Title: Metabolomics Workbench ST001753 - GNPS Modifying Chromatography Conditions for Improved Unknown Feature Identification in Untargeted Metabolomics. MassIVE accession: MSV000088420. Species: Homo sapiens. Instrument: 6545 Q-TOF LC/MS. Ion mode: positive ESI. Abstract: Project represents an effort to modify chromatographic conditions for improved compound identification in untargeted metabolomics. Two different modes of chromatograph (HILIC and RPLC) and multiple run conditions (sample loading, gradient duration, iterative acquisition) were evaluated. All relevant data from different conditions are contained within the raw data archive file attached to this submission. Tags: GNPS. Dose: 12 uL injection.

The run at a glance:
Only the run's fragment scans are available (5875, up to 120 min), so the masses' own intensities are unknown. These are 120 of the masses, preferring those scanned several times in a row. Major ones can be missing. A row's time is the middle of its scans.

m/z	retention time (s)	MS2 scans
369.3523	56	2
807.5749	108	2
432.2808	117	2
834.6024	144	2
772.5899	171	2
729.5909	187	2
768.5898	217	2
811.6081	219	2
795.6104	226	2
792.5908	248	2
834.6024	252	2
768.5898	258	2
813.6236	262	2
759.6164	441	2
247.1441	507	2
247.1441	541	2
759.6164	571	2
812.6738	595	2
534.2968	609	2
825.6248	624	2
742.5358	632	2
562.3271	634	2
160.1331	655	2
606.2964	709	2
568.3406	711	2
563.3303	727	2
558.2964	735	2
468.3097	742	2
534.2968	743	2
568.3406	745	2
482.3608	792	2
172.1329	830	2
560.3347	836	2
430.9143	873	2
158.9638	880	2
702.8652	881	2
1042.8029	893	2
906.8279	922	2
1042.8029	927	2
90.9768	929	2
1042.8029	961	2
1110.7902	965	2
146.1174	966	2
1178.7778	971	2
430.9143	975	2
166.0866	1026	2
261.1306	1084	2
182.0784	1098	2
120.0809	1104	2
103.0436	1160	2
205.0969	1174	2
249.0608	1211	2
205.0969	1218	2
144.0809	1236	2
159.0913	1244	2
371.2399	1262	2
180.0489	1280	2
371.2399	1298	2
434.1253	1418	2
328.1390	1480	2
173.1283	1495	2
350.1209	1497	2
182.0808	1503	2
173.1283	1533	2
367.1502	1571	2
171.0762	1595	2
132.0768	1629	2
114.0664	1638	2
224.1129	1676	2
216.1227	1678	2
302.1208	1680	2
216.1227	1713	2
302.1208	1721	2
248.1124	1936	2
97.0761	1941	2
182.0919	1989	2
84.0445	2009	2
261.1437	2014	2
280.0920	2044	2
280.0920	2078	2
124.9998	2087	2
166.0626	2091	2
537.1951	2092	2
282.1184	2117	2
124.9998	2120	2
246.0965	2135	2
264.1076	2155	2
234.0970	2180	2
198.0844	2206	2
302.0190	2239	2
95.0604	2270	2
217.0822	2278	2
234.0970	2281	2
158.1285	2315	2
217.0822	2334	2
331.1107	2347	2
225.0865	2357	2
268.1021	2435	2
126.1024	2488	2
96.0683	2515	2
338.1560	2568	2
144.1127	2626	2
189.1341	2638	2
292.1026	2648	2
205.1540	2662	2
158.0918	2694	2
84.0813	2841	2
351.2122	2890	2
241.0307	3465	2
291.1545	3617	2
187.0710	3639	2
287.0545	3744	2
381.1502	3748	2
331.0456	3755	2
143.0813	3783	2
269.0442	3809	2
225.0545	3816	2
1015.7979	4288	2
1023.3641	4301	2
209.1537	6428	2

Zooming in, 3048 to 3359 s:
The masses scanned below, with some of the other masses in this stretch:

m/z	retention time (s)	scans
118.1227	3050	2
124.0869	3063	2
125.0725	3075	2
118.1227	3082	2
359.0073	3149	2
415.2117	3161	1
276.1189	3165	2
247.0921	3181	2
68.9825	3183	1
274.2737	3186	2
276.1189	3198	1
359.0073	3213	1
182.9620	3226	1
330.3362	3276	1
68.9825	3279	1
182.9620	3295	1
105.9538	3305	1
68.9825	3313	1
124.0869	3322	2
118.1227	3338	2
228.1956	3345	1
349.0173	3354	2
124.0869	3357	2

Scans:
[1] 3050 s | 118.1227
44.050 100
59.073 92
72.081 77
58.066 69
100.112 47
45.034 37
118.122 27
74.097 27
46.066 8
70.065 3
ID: [M+H]+, C6H15NO, CCN(CC)CCO, N,N-Diethylethanolamine [level 2]. Compound class: Organic nitrogen compounds / Organonitrogen compounds.
Peak assignments: 44.050 C2H6N+; 45.034 C2H5O+; 46.066 C2H8N+; 58.066 C3H8N+; 70.065 C4H8N+; 72.081 C4H10N+; 74.097 C4H12N+; 100.112 C6H14N+; 118.122 C6H16NO+ (precursor)

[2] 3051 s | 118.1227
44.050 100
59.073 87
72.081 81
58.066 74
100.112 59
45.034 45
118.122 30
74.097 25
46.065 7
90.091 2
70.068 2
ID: C6H15NO, seen as [M+H]+. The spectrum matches N,N-Diethylethanolamine, C(O)CN(CC)CC (MSI level 2).
Peak assignments: 44.050 C2H6N+; 45.034 C2H5O+; 46.065 C2H8N+; 58.066 C3H8N+; 72.081 C4H10N+; 74.097 C4H12N+; 100.112 C6H14N+; 118.122 C6H16NO+ (precursor)

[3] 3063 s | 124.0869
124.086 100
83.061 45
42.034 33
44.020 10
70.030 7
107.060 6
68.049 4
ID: Ion formula C6H10N3+; adduct and structure open.
Peak assignments: 42.034 C2H4N+; 68.049 C4H6N+; 83.061 C4H7N2+; 107.060 C6H7N2+; 124.086 C6H10N3+ (precursor)

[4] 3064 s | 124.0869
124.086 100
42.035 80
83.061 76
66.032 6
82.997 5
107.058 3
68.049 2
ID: Ion formula C6H10N3+; adduct and structure open.
Peak assignments: 42.035 C2H4N+; 83.061 C4H7N2+; 124.086 C6H10N3+ (precursor)

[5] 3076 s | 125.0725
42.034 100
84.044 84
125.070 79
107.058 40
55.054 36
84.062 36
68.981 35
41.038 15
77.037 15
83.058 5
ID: Ion formula C6H9N2O+; adduct and structure open.
Peak assignments: 41.038 C3H5+; 42.034 C2H4N+; 55.054 C4H7+; 84.044 C4H6NO+; 125.070 C6H9N2O+ (precursor)

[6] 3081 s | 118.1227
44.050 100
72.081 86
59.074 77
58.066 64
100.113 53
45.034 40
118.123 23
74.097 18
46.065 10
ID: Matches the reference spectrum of N,N-Diethylethanolamine. Formula C6H15NO, ion [M+H]+, structure C(C)N(CC)CCO.
Peak assignments: 44.050 C2H6N+; 45.034 C2H5O+; 46.065 C2H8N+; 58.066 C3H8N+; 72.081 C4H10N+; 74.097 C4H12N+; 100.113 C6H14N+; 118.123 C6H16NO+ (precursor)

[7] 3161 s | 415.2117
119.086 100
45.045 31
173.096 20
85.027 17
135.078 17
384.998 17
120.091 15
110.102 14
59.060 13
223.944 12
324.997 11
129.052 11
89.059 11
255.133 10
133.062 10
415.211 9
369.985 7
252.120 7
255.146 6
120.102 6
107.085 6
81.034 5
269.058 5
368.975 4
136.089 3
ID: Ion C24H31O6+, likely [M+H]+ of C24H30O6; structure open.
Peak assignments: 81.034 C5H5O+; 85.027 C4H5O2+; 107.085 C8H11+; 119.086 C9H11+; 173.096 C12H13O+; 415.211 C24H31O6+ (precursor)
Candidates for C24H30O6 [M+H]+, with the chance of each: Austinoneol, C=C1C2(C)CC3=C(C)C4(C=CC(=O)OC4(C)C)CCC3(C)C1(C(=O)OC)C(=O)C2O 14%; Dimethyldibenzylidene sorbitol, Cc1ccc(C2OC3COC(c4ccc(C)c(C)c4)OC3C(C(O)CO)O2)cc1C 3%; none of these 83%

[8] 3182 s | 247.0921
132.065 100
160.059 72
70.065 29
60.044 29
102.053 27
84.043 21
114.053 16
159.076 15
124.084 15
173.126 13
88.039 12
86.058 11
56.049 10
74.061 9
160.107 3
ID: Ion formula C9H15N2O6+; adduct and structure open. Class: Carboxylic acids and derivatives.
Peak assignments: 56.049 C3H6N+; 60.044 C2H6NO+; 70.065 C4H8N+; 88.039 C3H6NO2+; 132.065 C5H10NO3+; 159.076 C6H11N2O3+; 160.059 C6H10NO4+
Candidates, with the chance of each: O=C(O)CN(CO)CCN(CC(=O)O)CC(=O)O as [M+H-H2O]+ 17%; C=[N+](CCN(CC(=O)O)CC(=O)O)CC(=O)O as [M]+ 6%; none of these 77%

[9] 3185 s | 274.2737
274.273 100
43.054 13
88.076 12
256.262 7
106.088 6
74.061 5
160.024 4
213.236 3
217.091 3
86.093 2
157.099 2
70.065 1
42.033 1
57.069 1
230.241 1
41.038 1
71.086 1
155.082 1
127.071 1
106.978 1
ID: Tentatively Lauryldiethanolamine, CCCCCCCCCCCCN(CCO)CCO or a related isomer (C16H35NO2, [M+H]+).
Peak assignments: 41.038 C3H5+; 42.033 C2H4N+; 43.054 C3H7+; 57.069 C4H9+; 70.065 C4H8N+; 71.086 C5H11+; 74.061 C3H8NO+; 88.076 C4H10NO+; 274.273 C16H36NO2+ (precursor)
Candidates, with the chance of each: Lauryldiethanolamine, CCCCCCCCCCCCN(CCO)CCO as [M+H]+ 39%; Palmitic acid, CCCCCCCCCCCCCCCC(=O)O as [M+NH4]+ 33%; none of these 28%

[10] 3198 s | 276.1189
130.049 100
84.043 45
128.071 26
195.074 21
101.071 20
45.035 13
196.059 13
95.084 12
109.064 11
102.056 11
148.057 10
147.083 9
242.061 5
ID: Ion formula C10H18N3O6+; adduct and structure open. Class: Carboxylic acids and derivatives.
Peak assignments: 84.043 C4H6NO+; 101.071 C4H9N2O+; 102.056 C4H8NO2+; 109.064 C7H9O+; 128.071 C6H10NO2+; 130.049 C5H8NO3+

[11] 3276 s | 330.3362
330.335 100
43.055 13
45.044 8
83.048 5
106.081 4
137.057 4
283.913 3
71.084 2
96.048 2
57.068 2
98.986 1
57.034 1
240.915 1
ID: Fragments with one fitting formula: 57.034 C3H5O+, 43.055 C3H7+.

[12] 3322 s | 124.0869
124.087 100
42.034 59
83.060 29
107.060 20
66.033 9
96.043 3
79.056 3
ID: Ion formula C6H10N3+; adduct and structure open.
Peak assignments: 42.034 C2H4N+; 83.060 C4H7N2+; 107.060 C6H7N2+; 124.087 C6H10N3+ (precursor)

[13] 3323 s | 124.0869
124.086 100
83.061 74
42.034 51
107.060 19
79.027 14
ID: Ion formula C6H10N3+; adduct and structure open.
Peak assignments: 42.034 C2H4N+; 83.061 C4H7N2+; 107.060 C6H7N2+; 124.086 C6H10N3+ (precursor)

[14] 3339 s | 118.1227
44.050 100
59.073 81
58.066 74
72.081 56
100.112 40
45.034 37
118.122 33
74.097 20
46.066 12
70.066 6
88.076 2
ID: Putatively N,N-Diethylethanolamine (C6H15NO, [M+H]+): CCN(CC)CCO.
Peak assignments: 44.050 C2H6N+; 45.034 C2H5O+; 46.066 C2H8N+; 58.066 C3H8N+; 70.066 C4H8N+; 72.081 C4H10N+; 74.097 C4H12N+; 100.112 C6H14N+; 118.122 C6H16NO+ (precursor)

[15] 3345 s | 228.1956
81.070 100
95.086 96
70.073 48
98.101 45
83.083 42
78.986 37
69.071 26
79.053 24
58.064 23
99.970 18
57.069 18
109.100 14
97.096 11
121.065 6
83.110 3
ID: Ion formula C13H26NO2+; adduct and structure open.

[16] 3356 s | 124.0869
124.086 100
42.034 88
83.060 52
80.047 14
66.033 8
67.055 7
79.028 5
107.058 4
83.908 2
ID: Ion formula C6H10N3+; adduct and structure open.
Peak assignments: 42.034 C2H4N+; 66.033 C4H4N+; 67.055 C5H7+; 83.060 C4H7N2+; 124.086 C6H10N3+ (precursor)

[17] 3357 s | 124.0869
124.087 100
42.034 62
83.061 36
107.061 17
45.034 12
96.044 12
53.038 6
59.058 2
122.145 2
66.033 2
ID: Ion formula C6H10N3+; adduct and structure open.
Peak assignments: 42.034 C2H4N+; 53.038 C4H5+; 83.061 C4H7N2+; 107.061 C6H7N2+; 124.087 C6H10N3+ (precursor)

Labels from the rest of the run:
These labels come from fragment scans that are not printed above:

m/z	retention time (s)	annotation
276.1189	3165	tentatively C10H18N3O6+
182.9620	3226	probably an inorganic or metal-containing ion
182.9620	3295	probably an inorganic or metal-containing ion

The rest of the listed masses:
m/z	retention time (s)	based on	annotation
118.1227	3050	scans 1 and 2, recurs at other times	putatively N,N-Diethylethanolamine, C6H15NO [M+H]+, usually a lab contaminant (perhaps background, or a peak's tail)
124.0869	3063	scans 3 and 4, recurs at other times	C6H10N3+ (perhaps background, or a peak's tail)
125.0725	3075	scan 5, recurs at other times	C6H9N2O+ (perhaps background, or a peak's tail)
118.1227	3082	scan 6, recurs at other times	putatively N,N-Diethylethanolamine, C6H15NO [M+H]+, usually a lab contaminant (perhaps background, or a peak's tail)
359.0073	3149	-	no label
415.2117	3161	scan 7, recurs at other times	probably C24H30O6 [M+H]+ (perhaps background, or a peak's tail)
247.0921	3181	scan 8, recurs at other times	C9H15N2O6+ (perhaps background, or a peak's tail)
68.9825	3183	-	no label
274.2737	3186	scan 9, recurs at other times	tentatively Lauryldiethanolamine or an isomer, C16H35NO2 [M+H]+, usually a lab contaminant (perhaps background, or a peak's tail)
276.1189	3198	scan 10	C10H18N3O6+
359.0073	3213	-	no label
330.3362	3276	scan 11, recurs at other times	no label (perhaps background, or a peak's tail)
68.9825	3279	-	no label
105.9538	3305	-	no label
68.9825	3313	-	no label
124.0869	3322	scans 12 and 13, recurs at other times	C6H10N3+ (perhaps background, or a peak's tail)
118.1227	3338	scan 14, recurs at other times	putatively N,N-Diethylethanolamine, C6H15NO [M+H]+, usually a lab contaminant (perhaps background, or a peak's tail)
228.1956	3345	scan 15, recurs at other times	probably C13H26NO2+ (perhaps background, or a peak's tail)
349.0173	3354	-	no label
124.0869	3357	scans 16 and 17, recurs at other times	C6H10N3+ (perhaps background, or a peak's tail)